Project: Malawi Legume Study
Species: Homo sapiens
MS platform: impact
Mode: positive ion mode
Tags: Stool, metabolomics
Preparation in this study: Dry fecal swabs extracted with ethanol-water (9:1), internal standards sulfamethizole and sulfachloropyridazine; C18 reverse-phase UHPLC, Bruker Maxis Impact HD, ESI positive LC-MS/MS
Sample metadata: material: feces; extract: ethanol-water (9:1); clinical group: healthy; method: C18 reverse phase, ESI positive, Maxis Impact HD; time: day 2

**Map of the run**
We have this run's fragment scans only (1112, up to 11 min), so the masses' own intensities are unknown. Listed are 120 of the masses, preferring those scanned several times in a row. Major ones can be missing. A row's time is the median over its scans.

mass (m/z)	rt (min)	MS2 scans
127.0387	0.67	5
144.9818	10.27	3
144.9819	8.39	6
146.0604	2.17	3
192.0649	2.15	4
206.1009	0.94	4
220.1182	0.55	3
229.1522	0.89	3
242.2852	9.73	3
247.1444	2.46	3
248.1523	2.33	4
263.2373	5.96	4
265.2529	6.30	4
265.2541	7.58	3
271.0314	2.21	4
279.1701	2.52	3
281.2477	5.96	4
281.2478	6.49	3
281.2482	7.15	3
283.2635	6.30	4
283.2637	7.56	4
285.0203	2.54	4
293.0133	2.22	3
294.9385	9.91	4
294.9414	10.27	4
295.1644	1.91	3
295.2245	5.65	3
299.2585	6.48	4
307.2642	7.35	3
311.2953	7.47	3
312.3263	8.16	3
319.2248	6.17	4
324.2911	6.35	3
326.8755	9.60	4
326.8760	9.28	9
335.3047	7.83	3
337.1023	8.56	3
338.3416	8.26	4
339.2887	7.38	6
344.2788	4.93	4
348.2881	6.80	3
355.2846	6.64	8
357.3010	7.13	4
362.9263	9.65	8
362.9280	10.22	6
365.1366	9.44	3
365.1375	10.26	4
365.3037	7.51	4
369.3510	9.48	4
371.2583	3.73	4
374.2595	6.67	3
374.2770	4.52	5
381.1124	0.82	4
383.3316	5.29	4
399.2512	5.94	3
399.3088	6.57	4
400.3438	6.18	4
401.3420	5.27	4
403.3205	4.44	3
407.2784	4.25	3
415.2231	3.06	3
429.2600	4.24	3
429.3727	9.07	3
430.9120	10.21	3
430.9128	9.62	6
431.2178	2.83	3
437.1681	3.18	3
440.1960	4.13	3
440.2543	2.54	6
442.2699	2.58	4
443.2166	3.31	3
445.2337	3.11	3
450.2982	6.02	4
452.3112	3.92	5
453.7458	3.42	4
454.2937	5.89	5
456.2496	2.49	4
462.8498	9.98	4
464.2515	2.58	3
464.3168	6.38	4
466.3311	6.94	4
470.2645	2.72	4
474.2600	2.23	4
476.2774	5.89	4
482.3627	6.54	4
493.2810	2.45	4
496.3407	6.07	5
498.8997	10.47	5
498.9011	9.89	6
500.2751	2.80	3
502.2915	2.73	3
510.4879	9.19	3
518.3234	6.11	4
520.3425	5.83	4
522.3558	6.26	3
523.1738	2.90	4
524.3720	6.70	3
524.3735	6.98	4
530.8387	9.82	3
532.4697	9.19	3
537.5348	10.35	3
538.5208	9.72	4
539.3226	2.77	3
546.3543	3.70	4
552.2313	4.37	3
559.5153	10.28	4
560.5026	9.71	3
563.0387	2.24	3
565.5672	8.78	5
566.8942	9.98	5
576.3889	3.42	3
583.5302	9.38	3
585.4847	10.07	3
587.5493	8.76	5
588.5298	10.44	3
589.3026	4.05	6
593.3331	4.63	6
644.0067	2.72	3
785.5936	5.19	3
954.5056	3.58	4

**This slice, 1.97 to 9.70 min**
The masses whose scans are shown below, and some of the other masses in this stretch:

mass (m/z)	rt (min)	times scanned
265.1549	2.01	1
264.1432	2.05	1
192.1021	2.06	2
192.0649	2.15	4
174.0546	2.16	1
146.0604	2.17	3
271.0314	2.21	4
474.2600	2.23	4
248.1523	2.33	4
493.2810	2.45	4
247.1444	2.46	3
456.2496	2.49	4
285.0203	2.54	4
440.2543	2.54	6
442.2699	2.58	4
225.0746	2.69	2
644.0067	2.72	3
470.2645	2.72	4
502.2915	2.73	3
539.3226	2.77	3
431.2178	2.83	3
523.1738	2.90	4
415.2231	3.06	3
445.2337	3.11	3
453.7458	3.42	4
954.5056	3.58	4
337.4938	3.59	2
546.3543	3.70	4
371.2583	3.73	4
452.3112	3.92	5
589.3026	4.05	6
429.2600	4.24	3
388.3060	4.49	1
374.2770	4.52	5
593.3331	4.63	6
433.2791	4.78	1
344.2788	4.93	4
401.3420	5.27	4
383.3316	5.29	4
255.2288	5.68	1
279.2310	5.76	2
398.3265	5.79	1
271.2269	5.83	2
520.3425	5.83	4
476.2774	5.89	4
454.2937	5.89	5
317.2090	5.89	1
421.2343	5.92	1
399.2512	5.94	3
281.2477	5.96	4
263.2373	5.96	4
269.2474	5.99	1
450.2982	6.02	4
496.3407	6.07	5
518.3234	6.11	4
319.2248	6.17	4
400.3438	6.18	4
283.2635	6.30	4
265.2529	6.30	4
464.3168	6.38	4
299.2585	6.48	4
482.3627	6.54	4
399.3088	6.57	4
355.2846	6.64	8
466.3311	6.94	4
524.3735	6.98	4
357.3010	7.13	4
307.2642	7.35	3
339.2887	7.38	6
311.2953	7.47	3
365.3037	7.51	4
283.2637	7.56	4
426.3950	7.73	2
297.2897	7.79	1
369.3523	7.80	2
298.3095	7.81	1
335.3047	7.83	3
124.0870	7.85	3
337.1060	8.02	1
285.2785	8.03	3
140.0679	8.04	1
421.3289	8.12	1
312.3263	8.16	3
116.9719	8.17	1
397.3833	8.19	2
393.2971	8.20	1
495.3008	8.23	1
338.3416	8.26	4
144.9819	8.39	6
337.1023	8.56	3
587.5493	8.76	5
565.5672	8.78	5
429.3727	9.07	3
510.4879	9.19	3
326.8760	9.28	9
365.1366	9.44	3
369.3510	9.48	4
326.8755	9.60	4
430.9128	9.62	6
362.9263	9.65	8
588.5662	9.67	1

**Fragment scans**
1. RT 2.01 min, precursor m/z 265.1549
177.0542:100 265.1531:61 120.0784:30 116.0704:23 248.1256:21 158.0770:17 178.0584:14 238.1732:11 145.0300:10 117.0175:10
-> Low-mass fragments fit 116.0704 C5H10NO2+. Formula: undetermined. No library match.

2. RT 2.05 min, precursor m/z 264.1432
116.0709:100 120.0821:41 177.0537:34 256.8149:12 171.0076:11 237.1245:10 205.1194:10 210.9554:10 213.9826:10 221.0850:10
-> Low-mass fragments fit 116.0709 C5H10NO2+. Formula: undetermined. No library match.

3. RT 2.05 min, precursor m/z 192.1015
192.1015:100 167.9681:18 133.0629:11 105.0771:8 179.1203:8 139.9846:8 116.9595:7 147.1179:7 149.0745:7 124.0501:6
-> Tentative composition C11H14NO2+. A better scan would help confirm this.

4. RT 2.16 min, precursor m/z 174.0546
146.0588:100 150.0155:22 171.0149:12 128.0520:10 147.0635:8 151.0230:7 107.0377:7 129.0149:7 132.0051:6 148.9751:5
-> Mass differences fit CO to 146.0588. Tentative composition C10H8NO2+. A better scan would help confirm this.

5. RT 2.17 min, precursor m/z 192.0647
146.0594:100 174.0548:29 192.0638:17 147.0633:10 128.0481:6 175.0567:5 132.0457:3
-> Mass differences fit H2O to 174.0548, CH2O2 to 146.0594. Formula: undetermined. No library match.

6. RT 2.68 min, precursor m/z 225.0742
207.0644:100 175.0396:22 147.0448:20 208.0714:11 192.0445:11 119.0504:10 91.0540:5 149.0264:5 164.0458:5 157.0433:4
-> Mass differences fit H2O to 207.0644. Low-mass fragments fit 91.0540 C7H7+. Formula: undetermined. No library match.

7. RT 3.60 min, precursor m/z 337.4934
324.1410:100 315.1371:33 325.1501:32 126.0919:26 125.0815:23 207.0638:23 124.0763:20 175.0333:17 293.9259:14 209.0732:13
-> Low-mass fragments fit 126.0919 C7H12NO+, 124.0763 C7H10NO+. Formula: undetermined. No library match.

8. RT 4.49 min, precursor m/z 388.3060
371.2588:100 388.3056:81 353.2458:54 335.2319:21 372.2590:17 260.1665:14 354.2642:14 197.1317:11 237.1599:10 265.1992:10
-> Tentative composition C21H42NO5+. A better scan would help confirm this. Some main peaks are unassigned, so the spectrum may be mixed.

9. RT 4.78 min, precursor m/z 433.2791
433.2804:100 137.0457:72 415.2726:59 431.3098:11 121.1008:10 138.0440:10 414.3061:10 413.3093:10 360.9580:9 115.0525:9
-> Low-mass fragments fit 121.1008 C9H13+. Formula: undetermined. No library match.

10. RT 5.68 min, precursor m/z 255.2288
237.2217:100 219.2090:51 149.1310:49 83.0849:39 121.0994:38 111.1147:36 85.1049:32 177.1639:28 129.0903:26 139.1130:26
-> Mass differences fit 2 H2O to 219.2090. Formula: undetermined. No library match.

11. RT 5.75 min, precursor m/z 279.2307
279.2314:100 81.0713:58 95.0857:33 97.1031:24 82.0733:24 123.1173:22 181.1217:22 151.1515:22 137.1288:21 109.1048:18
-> The ion is C18H31O2+. A better scan would help confirm this.

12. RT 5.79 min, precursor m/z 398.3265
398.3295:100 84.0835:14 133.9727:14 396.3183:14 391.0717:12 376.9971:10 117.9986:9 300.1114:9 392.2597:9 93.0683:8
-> The ion is C23H44NO4+. A better scan would help confirm this.

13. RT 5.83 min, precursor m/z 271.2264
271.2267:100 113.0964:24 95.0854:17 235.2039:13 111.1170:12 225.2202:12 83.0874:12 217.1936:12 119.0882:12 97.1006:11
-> Mass differences fit CH2O2 to 225.2202. Fragments: 113.0964 C7H13O+, 95.0854 C7H11+. Tentative composition C16H31O3+.

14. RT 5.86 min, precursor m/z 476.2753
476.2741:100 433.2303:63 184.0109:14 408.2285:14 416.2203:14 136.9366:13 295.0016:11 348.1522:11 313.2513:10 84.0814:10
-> Tentative composition C21H44NNaO7P+.

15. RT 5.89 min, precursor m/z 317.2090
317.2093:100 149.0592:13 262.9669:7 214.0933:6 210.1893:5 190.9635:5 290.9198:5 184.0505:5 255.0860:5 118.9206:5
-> The ion is C18H30NaO3+. This ion alone may not settle the call.

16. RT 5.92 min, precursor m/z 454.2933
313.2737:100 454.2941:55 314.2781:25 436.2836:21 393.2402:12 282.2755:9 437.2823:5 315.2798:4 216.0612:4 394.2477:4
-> LPE 16:0, C21H44NO7P, [M+H]+; lysophosphatidylethanolamine by its class-specific fragments.

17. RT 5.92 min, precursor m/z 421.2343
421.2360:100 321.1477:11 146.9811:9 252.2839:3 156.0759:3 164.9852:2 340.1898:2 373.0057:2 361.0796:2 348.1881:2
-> Tentative composition C18H39NaO7P+.

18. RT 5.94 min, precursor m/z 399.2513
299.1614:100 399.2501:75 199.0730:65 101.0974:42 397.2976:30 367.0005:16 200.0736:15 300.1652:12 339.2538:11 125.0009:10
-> Assigned product ions: 299.1614 C12H28O6P+, 199.0730 C6H16O5P+, 125.0009 C2H6O4P+. [M+H]+ of C18H39O7P; probably Tri(butoxyethyl)phosphate, CCCCOCCOP(=O)(OCCOCCCC)OCCOCCCC or a near isomer. Likely class: Organic phosphoric acids and derivatives.
Candidates for C18H39O7P [M+H]+, with the chance of each:
  68% Tri(butoxyethyl)phosphate, CCCCOCCOP(=O)(OCCOCCCC)OCCOCCCC
  8% tris[1-(2-methylpropoxy)ethyl] phosphate, CC(C)COC(C)OP(=O)(OC(C)OCC(C)C)OC(C)OCC(C)C
  24% something else

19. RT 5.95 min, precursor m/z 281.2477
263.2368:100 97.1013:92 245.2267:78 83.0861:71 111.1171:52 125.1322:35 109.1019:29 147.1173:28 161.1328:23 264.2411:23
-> Mass differences fit H2O to 263.2368, 2 H2O to 245.2267. Fragments: 263.2368 C18H31O+, 245.2267 C18H29+, 97.1013 C7H13+, 83.0861 C6H11+. C18H33O2+; most likely C18H32O2 as [M+H]+. No structure assigned.

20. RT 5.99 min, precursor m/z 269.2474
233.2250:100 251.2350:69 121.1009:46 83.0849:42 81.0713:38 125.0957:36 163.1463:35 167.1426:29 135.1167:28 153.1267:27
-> The ion is C17H33O2+.

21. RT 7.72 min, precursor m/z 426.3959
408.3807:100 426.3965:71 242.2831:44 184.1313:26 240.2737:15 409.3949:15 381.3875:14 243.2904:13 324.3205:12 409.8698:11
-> The ion is C26H52NO3+. A better scan would help confirm this.

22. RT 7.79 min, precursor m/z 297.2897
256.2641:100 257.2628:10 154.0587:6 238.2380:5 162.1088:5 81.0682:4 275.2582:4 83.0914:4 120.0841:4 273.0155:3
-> The ion is C18H37N2O+. A better scan would help confirm this.

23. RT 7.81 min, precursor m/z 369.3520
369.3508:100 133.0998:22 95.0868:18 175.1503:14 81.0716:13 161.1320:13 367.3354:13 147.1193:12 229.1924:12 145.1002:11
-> The ion is C27H45+.

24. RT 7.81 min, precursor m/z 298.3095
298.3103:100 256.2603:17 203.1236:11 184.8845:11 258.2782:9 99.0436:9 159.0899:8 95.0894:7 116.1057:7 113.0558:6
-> The ion is C19H40NO+. A better scan would help confirm this.

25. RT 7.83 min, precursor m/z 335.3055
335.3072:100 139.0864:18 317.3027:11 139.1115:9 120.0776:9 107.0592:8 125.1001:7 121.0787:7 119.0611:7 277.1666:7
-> Tentative composition C21H39N2O+. A better scan would help confirm this.

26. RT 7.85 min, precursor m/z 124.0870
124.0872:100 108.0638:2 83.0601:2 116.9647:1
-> The ion is C6H10N3+.

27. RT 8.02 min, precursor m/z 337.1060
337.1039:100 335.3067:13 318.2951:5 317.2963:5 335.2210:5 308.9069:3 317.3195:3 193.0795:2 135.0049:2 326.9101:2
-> Tentative composition C18H18NaO5+. A better scan would help confirm this.

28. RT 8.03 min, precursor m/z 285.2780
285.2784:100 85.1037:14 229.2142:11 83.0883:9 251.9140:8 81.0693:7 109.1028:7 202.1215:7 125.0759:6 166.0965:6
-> The ion is C18H37O2+. A better scan would help confirm this.

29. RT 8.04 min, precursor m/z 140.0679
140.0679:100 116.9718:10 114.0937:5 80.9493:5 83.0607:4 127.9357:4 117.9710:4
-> Tentative composition C5H11NNaO2+. A better scan would help confirm this.

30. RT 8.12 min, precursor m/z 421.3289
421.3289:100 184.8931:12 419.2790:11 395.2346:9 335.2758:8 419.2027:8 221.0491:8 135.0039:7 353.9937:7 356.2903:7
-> Tentative composition C24H46NaO4+.

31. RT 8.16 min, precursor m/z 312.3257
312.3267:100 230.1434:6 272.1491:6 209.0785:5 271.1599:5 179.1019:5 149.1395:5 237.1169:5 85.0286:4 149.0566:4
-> Tentative composition C20H42NO+. A better scan would help confirm this.

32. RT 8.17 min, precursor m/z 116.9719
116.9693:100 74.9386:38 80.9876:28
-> Reads as inorganic or metal-containing ion. A better scan would help confirm this.

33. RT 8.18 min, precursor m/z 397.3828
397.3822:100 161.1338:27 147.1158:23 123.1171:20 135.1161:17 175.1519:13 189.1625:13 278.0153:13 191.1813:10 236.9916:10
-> Fragment formulas: 161.1338 C12H17+, 123.1171 C9H15+. Tentative composition C29H49+.

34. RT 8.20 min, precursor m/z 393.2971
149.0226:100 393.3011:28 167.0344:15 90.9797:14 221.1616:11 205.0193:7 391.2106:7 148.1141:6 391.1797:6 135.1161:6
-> Tentative composition C22H42NaO4+. This ion alone may not settle the call.

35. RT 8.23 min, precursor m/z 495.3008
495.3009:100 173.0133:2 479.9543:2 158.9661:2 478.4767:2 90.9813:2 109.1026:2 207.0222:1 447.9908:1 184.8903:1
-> Tentative composition C29H45NaO3P+. This ion alone may not settle the call.

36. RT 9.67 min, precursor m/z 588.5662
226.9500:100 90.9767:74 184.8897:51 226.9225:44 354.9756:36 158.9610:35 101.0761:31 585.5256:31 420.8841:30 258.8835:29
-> Reads as inorganic or metal-containing ion.

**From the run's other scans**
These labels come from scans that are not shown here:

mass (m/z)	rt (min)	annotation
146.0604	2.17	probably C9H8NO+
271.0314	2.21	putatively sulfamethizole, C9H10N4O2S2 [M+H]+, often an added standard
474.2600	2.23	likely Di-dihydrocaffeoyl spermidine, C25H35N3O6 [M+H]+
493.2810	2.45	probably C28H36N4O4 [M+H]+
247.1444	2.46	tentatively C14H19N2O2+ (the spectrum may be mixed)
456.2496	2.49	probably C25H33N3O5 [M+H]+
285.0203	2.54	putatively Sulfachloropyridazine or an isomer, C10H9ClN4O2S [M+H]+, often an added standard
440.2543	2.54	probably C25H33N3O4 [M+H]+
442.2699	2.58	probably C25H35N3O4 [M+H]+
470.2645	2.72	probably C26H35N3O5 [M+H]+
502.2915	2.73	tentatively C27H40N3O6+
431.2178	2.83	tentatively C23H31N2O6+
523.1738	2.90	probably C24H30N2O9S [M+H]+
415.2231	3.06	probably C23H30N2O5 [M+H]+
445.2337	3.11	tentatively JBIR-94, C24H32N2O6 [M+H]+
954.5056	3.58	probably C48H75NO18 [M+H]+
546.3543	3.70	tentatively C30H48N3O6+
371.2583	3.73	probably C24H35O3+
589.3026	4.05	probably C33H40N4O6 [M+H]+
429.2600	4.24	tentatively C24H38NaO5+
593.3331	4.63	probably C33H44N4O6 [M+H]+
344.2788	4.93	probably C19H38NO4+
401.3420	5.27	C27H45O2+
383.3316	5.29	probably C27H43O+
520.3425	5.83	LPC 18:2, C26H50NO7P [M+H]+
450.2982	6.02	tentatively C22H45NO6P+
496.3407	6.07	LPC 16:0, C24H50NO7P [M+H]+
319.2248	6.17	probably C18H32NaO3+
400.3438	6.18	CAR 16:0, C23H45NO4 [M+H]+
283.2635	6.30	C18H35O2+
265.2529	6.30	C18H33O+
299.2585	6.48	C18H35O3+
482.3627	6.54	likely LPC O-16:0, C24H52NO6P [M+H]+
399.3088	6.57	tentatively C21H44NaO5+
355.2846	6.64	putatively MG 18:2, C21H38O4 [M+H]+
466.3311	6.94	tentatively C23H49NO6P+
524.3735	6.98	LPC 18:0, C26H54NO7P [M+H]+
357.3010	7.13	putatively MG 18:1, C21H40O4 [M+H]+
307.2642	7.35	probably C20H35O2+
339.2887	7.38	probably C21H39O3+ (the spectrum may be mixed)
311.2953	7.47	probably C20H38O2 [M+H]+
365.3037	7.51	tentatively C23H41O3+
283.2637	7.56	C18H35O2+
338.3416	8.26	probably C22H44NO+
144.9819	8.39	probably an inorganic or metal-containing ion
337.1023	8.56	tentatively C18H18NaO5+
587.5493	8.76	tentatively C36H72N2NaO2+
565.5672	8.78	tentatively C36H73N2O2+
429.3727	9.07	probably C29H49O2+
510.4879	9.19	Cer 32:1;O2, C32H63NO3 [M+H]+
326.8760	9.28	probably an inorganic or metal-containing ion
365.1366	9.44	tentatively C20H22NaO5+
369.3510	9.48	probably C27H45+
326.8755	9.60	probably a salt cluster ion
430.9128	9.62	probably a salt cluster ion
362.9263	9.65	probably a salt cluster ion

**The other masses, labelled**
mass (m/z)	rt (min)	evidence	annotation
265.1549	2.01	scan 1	unknown
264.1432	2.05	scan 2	unknown
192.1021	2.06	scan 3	tentatively C11H14NO2+
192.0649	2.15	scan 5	unknown
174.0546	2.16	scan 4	tentatively C10H8NO2+
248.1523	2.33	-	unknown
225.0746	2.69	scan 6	unknown
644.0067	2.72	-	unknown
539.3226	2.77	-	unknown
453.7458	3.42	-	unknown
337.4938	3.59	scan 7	unknown
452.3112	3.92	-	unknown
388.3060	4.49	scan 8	tentatively C21H42NO5+ (the spectrum may be mixed)
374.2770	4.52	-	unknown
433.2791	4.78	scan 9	unknown
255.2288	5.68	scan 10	unknown
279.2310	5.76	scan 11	probably C18H31O2+
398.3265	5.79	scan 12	probably C23H44NO4+
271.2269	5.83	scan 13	tentatively C16H31O3+
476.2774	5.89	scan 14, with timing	probably [M+Na]+ of the molecule that gives 454.2937 (LPE 16:0)
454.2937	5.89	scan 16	LPE 16:0, C21H44NO7P [M+H]+
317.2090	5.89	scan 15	probably C18H30NaO3+
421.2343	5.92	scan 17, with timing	probably [M+Na]+ of the molecule that gives 399.2512 (likely Tri(butoxyethyl)phosphate or an isomer), usually a lab contaminant
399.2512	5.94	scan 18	likely Tri(butoxyethyl)phosphate or an isomer, C18H39O7P [M+H]+, usually a lab contaminant
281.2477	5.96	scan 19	probably C18H32O2 [M+H]+
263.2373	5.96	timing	probably [M+H-H2O]+ of the molecule that gives 281.2477 (C18H32O2)
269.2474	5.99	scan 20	probably C17H33O2+
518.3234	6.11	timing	probably [M+Na]+ of the molecule that gives 496.3407 (LPC 16:0)
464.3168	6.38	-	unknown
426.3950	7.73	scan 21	probably C26H52NO3+
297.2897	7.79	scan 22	probably C18H37N2O+
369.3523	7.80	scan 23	probably C27H45+
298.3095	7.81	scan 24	probably C19H40NO+
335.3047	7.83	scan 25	tentatively C21H39N2O+
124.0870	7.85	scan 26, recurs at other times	probably C6H10N3+ (perhaps background, or a peak's tail)
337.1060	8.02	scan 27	tentatively C18H18NaO5+
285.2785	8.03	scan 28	probably C18H37O2+
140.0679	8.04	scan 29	tentatively C5H11NNaO2+
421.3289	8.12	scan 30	tentatively C24H46NaO4+
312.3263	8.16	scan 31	tentatively C20H42NO+
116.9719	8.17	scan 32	probably an inorganic or metal-containing ion
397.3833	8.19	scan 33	tentatively C29H49+
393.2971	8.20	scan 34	tentatively C22H42NaO4+
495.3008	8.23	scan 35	tentatively C29H45NaO3P+
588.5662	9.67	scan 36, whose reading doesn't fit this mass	unknown

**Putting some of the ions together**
- At 5.89 min, 2 masses probably come from one molecule, LPE 16:0 (C21H44NO7P): 454.2937 [M+H]+ and 476.2774 [M+Na]+.
- At 5.94 min, 2 masses probably come from one molecule, likely Tri(butoxyethyl)phosphate or an isomer (C18H39O7P), usually a lab contaminant: 399.2512 [M+H]+ and 421.2343 [M+Na]+.
- At 5.96 min, 2 masses probably come from one molecule, C18H32O2: 281.2477 [M+H]+ and 263.2373 [M+H-H2O]+.
- At 6.07 min, 2 masses probably come from one molecule, LPC 16:0 (C24H50NO7P): 496.3407 [M+H]+ and 518.3234 [M+Na]+.